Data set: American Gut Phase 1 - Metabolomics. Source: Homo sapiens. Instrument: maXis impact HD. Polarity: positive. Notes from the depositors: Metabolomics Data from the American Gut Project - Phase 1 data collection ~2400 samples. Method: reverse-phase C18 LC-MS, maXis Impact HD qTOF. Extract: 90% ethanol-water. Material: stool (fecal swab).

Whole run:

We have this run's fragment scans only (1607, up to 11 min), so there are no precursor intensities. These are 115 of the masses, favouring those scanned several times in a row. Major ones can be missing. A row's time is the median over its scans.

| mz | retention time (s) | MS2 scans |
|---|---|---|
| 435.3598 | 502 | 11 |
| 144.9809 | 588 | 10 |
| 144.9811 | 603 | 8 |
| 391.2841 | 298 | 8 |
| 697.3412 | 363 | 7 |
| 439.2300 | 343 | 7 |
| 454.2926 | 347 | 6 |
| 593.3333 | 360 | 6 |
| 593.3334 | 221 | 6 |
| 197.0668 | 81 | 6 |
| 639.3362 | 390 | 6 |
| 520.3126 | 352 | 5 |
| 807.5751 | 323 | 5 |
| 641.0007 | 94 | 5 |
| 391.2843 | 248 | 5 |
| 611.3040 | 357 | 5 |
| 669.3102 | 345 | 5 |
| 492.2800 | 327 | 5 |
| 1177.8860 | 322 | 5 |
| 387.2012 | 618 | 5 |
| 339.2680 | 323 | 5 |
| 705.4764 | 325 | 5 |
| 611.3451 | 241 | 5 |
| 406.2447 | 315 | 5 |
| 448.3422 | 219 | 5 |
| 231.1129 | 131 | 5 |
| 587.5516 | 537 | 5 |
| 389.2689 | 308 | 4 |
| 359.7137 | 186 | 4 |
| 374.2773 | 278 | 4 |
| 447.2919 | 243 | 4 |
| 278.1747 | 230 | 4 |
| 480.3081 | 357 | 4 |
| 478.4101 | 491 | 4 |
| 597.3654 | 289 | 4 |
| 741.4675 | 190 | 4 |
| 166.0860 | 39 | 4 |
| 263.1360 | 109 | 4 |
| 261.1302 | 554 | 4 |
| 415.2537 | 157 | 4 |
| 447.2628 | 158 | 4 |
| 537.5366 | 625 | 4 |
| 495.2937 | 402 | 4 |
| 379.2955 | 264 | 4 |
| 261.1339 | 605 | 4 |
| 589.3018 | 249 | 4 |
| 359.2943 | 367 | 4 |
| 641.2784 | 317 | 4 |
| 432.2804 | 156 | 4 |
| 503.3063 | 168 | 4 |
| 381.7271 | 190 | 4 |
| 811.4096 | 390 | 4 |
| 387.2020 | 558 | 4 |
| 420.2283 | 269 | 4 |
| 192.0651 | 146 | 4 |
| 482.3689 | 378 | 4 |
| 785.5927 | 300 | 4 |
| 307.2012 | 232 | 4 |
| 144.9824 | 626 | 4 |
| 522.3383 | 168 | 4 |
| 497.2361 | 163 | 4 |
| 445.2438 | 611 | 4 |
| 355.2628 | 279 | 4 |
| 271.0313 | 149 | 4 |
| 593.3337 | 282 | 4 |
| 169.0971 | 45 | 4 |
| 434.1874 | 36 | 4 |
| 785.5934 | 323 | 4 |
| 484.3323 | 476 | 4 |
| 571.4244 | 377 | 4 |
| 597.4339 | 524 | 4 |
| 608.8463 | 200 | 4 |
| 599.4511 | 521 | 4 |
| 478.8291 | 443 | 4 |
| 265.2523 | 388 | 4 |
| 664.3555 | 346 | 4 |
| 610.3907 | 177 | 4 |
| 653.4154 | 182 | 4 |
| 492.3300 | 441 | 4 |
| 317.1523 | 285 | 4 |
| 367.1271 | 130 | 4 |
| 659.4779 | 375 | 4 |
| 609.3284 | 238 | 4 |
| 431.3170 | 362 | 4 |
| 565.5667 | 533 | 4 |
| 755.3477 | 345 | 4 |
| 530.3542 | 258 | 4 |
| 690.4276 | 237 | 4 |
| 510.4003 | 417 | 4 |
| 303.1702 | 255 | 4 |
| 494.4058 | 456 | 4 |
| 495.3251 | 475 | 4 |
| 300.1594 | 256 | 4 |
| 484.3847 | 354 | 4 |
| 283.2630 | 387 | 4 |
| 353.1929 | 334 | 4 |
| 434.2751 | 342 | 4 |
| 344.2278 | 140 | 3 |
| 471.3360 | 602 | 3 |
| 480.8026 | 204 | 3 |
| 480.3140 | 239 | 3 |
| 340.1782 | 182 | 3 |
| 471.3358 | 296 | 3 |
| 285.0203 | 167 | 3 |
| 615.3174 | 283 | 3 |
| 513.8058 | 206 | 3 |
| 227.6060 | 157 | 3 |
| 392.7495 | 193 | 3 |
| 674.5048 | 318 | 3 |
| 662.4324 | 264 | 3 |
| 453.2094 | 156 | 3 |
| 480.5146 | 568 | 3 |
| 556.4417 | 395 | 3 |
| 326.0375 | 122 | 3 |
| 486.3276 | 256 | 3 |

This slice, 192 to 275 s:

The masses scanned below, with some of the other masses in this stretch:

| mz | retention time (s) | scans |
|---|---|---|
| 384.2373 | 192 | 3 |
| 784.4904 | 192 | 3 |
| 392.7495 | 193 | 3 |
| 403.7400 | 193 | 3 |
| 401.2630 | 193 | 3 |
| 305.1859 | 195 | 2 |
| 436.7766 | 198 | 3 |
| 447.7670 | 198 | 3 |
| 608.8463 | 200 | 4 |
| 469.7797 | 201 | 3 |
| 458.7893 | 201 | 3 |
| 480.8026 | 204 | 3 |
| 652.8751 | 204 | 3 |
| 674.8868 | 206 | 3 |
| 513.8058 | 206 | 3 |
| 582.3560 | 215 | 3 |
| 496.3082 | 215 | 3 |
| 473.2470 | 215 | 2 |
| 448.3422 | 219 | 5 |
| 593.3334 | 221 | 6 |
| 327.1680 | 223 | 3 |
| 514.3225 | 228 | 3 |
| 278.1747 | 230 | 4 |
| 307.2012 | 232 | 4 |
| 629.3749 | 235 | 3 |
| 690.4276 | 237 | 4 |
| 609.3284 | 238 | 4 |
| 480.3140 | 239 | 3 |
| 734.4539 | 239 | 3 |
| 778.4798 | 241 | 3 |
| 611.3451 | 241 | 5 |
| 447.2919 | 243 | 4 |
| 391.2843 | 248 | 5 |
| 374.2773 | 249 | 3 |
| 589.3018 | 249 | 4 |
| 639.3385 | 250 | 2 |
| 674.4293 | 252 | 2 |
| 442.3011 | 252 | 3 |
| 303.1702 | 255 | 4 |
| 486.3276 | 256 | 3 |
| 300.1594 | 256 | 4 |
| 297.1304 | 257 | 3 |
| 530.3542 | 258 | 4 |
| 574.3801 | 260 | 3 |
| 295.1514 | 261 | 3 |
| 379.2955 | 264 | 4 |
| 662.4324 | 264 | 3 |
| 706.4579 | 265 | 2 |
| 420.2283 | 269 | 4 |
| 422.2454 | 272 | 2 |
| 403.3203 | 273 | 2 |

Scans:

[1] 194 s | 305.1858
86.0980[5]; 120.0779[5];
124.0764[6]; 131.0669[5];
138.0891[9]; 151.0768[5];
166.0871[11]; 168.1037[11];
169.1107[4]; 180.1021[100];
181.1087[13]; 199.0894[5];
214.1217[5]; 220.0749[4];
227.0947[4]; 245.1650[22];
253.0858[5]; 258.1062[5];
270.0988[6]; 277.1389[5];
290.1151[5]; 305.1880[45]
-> Likely formula C17H24N2O3 ([M+H]+, ion C17H25N2O3+).
Annotated peaks: 124.0764: C7H10NO+ | 180.1021: C10H14NO2+ | 181.1087: C10H15NO2+• | 214.1217: C14H16NO+ (loss of C3H9NO2) | 245.1650: C15H21N2O+ (loss of C2H4O2) | 305.1880: C17H25N2O3+ (precursor)

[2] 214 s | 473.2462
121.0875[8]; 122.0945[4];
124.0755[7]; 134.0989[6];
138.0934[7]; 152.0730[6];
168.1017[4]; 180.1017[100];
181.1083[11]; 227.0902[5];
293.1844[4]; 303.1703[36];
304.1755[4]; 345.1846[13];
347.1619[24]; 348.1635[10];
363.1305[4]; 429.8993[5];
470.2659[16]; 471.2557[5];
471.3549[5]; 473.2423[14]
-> Tentative formulas, best first: C26H37N2O4S+ 0.20. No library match.

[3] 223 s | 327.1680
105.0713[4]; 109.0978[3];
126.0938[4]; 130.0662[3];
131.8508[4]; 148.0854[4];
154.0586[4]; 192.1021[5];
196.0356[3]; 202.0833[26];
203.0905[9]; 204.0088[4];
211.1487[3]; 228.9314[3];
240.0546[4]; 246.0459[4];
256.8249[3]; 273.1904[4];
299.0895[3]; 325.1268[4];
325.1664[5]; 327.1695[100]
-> Ion formula probably C17H24N2NaO3+.

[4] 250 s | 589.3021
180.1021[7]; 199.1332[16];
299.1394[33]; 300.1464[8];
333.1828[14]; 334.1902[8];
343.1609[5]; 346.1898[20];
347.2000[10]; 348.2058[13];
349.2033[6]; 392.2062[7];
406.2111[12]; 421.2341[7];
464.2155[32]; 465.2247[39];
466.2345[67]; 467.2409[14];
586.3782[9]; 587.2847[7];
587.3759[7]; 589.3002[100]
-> Likely formula C33H40N4O6 ([M+H]+, ion C33H41N4O6+).
Candidates for C33H40N4O6 [M+H]+, with the chance of each: CC=C1C(=CC2=NC(=Cc3[nH]c(CC4NC(=O)C(CC)=C4C)c(C)c3CCC(=O)O)C(CCC(=O)O)=C2C)NC(=O)C1C (in silico) 13% | other 87%
Annotated peaks: 180.1021: C10H14NO2+ | 199.1332: C11H19O3+ | 299.1394: C17H19N2O3+ | 300.1464: C17H20N2O3+• | 334.1902: C21H24N3O+ | 343.1609: C14H23N4O6+ | 346.1898: C22H24N3O+ | 347.2000: C24H27O2+ | 348.2058: C22H26N3O+ | 392.2062: C21H30NO6+ | 406.2111: C24H28N3O3+ | 464.2155: C26H30N3O5+ | 465.2247: C28H33O6+ | 589.3002: C33H41N4O6+ (precursor)

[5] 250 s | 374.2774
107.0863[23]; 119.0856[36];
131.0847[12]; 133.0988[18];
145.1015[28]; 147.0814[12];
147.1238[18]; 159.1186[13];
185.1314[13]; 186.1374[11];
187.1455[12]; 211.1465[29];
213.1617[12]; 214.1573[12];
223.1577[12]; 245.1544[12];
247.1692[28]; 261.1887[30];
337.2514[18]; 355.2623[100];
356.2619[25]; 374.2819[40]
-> By mass alone: 147.1238 C5H15N4O+, 145.1015 C11H13+, 131.0847 C10H11+, 119.0856 C9H11+, 107.0863 C8H11+. Formula: undetermined. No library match.

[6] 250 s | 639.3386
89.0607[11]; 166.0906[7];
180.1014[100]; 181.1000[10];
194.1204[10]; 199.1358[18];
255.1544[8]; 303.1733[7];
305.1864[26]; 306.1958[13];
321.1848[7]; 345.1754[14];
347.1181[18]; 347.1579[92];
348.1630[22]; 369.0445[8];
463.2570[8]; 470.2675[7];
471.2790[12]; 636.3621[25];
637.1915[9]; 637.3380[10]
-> Ion formula probably C34H47N4O8+.
Annotated peaks: 180.1014: C10H14NO2+ | 181.1000: C14H13+ | 199.1358: C14H17N+• | 255.1544: C9H23N2O6+ | 303.1733: C22H23O+ | 305.1864: C17H25N2O3+ | 306.1958: C20H24N3+ | 321.1848: C22H25O2+ | 345.1754: C14H25N4O6+ | 347.1579: C18H23N2O5+ | 369.0445: C16H9N4O7+ | 470.2675: C31H36NO3+ | 471.2790: C22H39N4O7+

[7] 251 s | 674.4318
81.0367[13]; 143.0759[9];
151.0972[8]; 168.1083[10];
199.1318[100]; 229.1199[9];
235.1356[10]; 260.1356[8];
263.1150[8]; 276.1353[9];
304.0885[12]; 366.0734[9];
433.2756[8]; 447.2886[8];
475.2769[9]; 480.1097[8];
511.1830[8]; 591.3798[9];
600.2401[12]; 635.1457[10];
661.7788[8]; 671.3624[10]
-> Likely formula C31H60O14 ([M+NH4]+, ion C31H64NO14+). A better scan would help confirm this.
Annotated peaks: 151.0972: C6H15O4+ | 199.1318: C11H19O3+ | 235.1356: C17H17N+• | 304.0885: C8H18NO11+ | 475.2769: C20H43O12+

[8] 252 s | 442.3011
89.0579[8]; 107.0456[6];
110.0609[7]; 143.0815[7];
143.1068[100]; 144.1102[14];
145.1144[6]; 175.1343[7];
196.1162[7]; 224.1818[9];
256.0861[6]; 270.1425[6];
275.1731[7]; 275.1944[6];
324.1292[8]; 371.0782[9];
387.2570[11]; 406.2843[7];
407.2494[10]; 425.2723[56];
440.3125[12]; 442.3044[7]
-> [M+NH4]+ of C20H40O9; best candidate, uncertain: CCCCCC(=O)OCCOCCOCCOCCOCCOCCOCCO. A better scan would help confirm this.
Candidates for C20H40O9 [M+NH4]+, with the chance of each: CCCCCC(=O)OCCOCCOCCOCCOCCOCCOCCO 66% | other 34%
Annotated peaks: 143.1068: C8H15O2+ | 425.2723: C20H41O9+ (loss of NH3) | 442.3044: C20H44NO9+ (precursor)

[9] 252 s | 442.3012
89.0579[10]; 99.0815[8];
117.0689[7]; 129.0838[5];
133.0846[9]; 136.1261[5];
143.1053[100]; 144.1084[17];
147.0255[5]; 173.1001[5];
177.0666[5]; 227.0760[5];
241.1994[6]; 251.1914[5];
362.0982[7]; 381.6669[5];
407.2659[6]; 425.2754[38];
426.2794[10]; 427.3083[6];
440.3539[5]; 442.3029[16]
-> Ion formula C20H44NO9+; adduct and structure open. A better scan would help confirm this.

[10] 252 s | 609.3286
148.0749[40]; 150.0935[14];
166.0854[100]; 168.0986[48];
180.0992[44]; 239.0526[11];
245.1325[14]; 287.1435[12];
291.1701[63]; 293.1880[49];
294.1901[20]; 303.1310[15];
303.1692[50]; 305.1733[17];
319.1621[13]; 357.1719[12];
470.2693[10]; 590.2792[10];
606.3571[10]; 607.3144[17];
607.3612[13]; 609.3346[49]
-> Ion formula probably C33H45N4O7+. Class: Tetrapyrroles and derivatives.
Candidates for C33H44N4O7 [M+H]+, with the chance of each: CCC1=C(C)C(O)(Cc2[nH]c(Cc3[nH]c(C=C4NC(=O)C(C)C4CC)c(C)c3CCC(=O)O)c(CCC(=O)O)c2C)NC1=O 6% | CCC1=C(O)NC(Cc2[nH]c(Cc3[nH]c(C=C4NC(=O)C(C)C4CC)c(C)c3CCC(=O)O)c(CCC(=O)O)c2C)C12CO2 4% | other 90%
Annotated peaks: 148.0749: C9H10NO+ | 166.0854: C9H12NO2+ | 239.0526: C9H9N3O5+• | 245.1325: C19H17+ | 287.1435: C21H19O+ | 291.1701: C16H23N2O3+ | 303.1692: C17H23N2O3+ | 305.1733: C18H25O4+ | 470.2693: C31H36NO3+

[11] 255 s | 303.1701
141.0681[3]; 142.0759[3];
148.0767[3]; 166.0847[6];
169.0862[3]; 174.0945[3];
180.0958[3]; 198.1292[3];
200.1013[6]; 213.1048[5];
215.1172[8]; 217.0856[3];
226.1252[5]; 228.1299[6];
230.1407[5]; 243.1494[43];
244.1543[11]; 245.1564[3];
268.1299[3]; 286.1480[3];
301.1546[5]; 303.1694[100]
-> Likely formula C17H22N2O3 ([M+H]+, ion C17H23N2O3+).
Annotated peaks: 169.0862: C9H13O3+ | 215.1172: C13H15N2O+ (loss of C4H8O2) | 217.0856: C13H13O3+ (loss of C4H10N2) | 230.1407: C14H18N2O+• | 243.1494: C15H19N2O+ (loss of C2H4O2) | 303.1694: C17H23N2O3+ (precursor)

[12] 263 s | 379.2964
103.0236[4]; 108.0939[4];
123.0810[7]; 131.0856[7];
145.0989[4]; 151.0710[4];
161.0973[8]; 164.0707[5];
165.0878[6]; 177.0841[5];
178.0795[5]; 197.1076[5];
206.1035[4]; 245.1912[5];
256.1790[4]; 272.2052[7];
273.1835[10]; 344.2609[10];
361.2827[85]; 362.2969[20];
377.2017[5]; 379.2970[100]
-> Ion formula probably C22H39N2O3+. A better scan would help confirm this.
Annotated peaks: 123.0810: C8H11O+ | 131.0856: C10H11+ | 164.0707: C9H10NO2+ | 197.1076: C13H13N2+ | 361.2827: C22H37N2O2+ (loss of H2O) | 379.2970: C22H39N2O3+ (precursor)

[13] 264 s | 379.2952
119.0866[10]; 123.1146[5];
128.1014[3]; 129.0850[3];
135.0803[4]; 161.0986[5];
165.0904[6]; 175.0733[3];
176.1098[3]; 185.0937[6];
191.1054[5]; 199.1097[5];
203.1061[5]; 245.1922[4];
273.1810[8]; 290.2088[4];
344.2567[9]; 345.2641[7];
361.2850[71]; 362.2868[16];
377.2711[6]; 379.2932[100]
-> Ion formula probably C22H39N2O3+.
Annotated peaks: 135.0803: C9H11O+ | 165.0904: C10H13O2+ | 191.1054: C12H15O2+ | 203.1061: C13H15O2+ | 344.2567: C22H34NO2+ (loss of H2O + NH3) | 345.2641: C22H35NO2+• | 361.2850: C22H37N2O2+ (loss of H2O) | 379.2932: C22H39N2O3+ (precursor)

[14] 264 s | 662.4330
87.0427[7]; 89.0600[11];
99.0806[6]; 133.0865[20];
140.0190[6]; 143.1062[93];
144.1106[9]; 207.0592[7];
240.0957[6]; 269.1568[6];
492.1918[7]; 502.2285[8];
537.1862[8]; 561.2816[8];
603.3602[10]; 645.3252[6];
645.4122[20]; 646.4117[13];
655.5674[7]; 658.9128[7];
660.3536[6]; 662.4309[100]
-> Ion formula probably C30H64NO14+.
Annotated peaks: 89.0600: C4H9O2+ | 99.0806: C6H11O+ | 133.0865: C6H13O3+ | 140.0190: C2H6NO6+ | 143.1062: C8H15O2+ | 603.3602: C27H55O14+ (loss of C3H9N) | 662.4309: C30H64NO14+ (precursor)

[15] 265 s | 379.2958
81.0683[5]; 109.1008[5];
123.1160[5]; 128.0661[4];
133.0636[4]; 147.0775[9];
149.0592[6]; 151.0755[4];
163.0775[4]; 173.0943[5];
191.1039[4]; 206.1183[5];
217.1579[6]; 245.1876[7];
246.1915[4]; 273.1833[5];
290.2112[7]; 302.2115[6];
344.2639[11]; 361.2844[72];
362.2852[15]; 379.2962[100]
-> Ion formula probably C22H39N2O3+.
Annotated peaks: 109.1008: C8H13+ | 123.1160: C9H15+ | 133.0636: C9H9O+ | 149.0592: C9H9O2+ | 151.0755: C9H11O2+ | 206.1183: C12H16NO2+ | 217.1579: C15H21O+ | 290.2112: C18H28NO2+ (loss of C4H11NO) | 302.2115: C19H28NO2+ | 361.2844: C22H37N2O2+ (loss of H2O) | 379.2962: C22H39N2O3+ (precursor)

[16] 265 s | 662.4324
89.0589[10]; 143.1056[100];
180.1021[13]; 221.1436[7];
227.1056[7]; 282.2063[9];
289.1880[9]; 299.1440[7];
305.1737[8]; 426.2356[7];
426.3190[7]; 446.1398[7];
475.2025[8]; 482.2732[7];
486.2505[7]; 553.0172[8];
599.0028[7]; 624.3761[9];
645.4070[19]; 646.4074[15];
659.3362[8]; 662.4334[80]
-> Ion formula probably C30H64NO14+. A better scan would help confirm this.
Annotated peaks: 89.0589: C4H9O2+ | 143.1056: C8H15O2+ | 180.1021: C10H14NO2+ | 227.1056: C15H15O2+ | 282.2063: C16H28NO3+ | 299.1440: C22H19O+ | 305.1737: C18H25O4+ | 645.4070: C30H61O14+ (loss of NH3) | 662.4334: C30H64NO14+ (precursor)

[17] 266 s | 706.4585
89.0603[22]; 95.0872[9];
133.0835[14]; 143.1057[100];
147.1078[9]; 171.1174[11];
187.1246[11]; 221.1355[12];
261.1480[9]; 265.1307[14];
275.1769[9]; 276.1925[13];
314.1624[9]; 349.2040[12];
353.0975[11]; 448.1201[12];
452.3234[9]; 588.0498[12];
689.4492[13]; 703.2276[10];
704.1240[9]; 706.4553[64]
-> Ion formula probably C32H68NO15+. A better scan would help confirm this.
Annotated peaks: 89.0603: C4H9O2+ | 143.1057: C8H15O2+ | 171.1174: C13H15+ | 261.1480: C16H21O3+ | 265.1307: C14H19NO4+• | 349.2040: C23H27NO2+• | 452.3234: C22H46NO8+ | 706.4553: C32H68NO15+ (precursor)

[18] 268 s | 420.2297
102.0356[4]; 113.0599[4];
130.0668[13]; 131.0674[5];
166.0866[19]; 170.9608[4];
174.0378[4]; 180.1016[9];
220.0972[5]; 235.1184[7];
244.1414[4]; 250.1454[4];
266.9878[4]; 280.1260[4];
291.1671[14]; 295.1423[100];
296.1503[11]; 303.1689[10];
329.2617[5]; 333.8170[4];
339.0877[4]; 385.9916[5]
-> Ion formula probably C25H30N3O3+.
Annotated peaks: 113.0599: C6H9O2+ | 166.0866: C9H12NO2+ | 180.1016: C10H14NO2+ | 220.0972: C12H14NO3+ | 295.1423: C18H19N2O2+ | 296.1503: C18H20N2O2+• | 303.1689: C17H23N2O3+

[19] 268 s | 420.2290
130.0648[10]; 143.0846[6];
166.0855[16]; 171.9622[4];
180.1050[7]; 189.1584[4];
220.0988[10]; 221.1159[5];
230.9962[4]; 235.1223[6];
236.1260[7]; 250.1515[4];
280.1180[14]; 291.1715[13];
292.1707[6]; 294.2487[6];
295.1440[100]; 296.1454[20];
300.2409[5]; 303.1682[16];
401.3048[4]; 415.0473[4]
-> Ion formula probably C25H30N3O3+.
Annotated peaks: 130.0648: C9H8N+ | 143.0846: C11H11+ | 166.0855: C9H12NO2+ | 189.1584: C9H21N2O2+ | 220.0988: C15H12N2+• | 221.1159: C13H17O3+ | 235.1223: C16H15N2+ | 291.1715: C16H23N2O3+ | 292.1707: C20H22NO+ | 295.1440: C18H19N2O2+ | 303.1682: C17H23N2O3+

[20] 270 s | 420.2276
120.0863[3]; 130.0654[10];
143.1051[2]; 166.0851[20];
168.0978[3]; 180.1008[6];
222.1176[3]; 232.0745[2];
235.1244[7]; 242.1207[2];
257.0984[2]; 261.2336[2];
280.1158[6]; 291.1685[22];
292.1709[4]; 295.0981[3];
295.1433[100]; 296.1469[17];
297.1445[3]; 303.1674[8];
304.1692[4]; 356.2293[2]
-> Ion formula probably C25H30N3O3+.
Annotated peaks: 130.0654: C9H8N+ | 166.0851: C9H12NO2+ | 180.1008: C10H14NO2+ | 291.1685: C16H23N2O3+ | 295.1433: C18H19N2O2+

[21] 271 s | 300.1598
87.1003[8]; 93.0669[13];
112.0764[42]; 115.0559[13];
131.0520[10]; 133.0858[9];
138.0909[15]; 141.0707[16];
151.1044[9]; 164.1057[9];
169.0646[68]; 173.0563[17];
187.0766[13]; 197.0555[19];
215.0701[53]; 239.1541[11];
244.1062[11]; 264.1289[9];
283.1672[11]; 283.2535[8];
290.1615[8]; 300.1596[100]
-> Ion formula probably C18H22NO3+.

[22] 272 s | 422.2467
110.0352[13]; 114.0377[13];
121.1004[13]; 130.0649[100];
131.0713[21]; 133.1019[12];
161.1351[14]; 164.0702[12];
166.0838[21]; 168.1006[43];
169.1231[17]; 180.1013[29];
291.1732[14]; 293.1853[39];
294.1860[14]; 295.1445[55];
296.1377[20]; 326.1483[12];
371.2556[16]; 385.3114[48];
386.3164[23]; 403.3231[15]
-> Ion formula probably C25H32N3O3+. A better scan would help confirm this.
Annotated peaks: 110.0352: C4H4N3O+ | 121.1004: C9H13+ | 130.0649: C9H8N+ | 133.1019: C10H13+ | 164.0702: C9H10NO2+ | 168.1006: C9H14NO2+ | 180.1013: C10H14NO2+ | 291.1732: C21H23O+ | 293.1853: C16H25N2O3+ | 295.1445: C18H19N2O2+ | 296.1377: C17H18N3O2+ | 326.1483: C18H20N3O3+ (loss of C7H12)

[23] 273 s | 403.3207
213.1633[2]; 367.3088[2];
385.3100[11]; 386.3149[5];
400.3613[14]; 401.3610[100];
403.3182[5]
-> Ion formula probably C26H43O3+. A better scan would help confirm this. Much of the strong signal is not assigned to this ion.

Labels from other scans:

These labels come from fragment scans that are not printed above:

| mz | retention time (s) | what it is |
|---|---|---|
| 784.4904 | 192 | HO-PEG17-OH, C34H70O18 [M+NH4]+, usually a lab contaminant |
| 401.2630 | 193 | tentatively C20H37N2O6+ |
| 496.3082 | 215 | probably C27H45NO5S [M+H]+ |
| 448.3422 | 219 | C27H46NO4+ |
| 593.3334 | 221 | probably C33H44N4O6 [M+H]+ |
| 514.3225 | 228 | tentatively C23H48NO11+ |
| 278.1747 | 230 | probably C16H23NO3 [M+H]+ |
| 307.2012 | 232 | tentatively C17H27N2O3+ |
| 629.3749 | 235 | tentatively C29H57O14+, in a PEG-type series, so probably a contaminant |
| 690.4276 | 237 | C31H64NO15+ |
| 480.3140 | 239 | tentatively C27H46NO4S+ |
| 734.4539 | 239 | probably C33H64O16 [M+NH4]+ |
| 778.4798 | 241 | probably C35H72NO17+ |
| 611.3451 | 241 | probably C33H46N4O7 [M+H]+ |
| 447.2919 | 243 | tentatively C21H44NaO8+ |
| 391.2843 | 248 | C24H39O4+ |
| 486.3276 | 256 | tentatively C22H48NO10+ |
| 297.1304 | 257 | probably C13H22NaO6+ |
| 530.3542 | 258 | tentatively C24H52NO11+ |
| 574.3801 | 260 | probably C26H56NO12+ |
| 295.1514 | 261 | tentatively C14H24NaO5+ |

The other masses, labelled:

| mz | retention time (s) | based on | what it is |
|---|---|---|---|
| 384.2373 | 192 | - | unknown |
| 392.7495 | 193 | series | likely an ethoxylated polymer, one of a series 44.026 Da apart in neutral mass |
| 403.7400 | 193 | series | likely an ethoxylated polymer, one of a series 44.026 Da apart in neutral mass |
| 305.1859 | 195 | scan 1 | probably C17H24N2O3 [M+H]+ |
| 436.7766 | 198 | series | likely an ethoxylated polymer, one of a series 44.026 Da apart in neutral mass |
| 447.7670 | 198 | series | likely an ethoxylated polymer, one of a series 44.026 Da apart in neutral mass |
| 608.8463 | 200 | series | likely an ethoxylated polymer, one of a series 44.026 Da apart in neutral mass |
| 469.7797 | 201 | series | likely an ethoxylated polymer, one of a series 44.026 Da apart in neutral mass |
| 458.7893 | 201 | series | likely an ethoxylated polymer, one of a series 44.026 Da apart in neutral mass |
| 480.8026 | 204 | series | likely an ethoxylated polymer, one of a series 44.026 Da apart in neutral mass |
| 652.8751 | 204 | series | likely an ethoxylated polymer, one of a series 44.026 Da apart in neutral mass |
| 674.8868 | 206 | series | likely an ethoxylated polymer, one of a series 44.026 Da apart in neutral mass |
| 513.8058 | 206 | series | likely an ethoxylated polymer, one of a series 44.026 Da apart in neutral mass |
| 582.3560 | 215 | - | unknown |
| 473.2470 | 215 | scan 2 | unknown |
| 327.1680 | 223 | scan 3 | tentatively C17H24N2NaO3+ |
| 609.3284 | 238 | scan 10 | tentatively C33H45N4O7+ |
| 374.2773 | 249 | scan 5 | unknown |
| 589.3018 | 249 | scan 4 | probably C33H40N4O6 [M+H]+ |
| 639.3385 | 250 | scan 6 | tentatively C34H47N4O8+ |
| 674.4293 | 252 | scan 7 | probably C31H60O14 [M+NH4]+ |
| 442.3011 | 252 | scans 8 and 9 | tentatively CCCCCC(=O)OCCOCCOCCOCCOCCOCCOCCO, C20H40O9 [M+NH4]+, usually a lab contaminant |
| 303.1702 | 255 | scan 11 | probably C17H22N2O3 [M+H]+ |
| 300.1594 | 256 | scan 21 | tentatively C18H22NO3+ |
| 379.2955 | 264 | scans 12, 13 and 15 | tentatively C22H39N2O3+ |
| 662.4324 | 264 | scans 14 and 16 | tentatively C30H64NO14+ |
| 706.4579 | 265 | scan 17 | tentatively C32H68NO15+ |
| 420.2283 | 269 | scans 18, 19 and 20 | tentatively C25H30N3O3+ |
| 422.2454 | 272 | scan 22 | tentatively C25H32N3O3+ |
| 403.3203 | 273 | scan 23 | tentatively C26H43O3+ (the spectrum may be mixed) |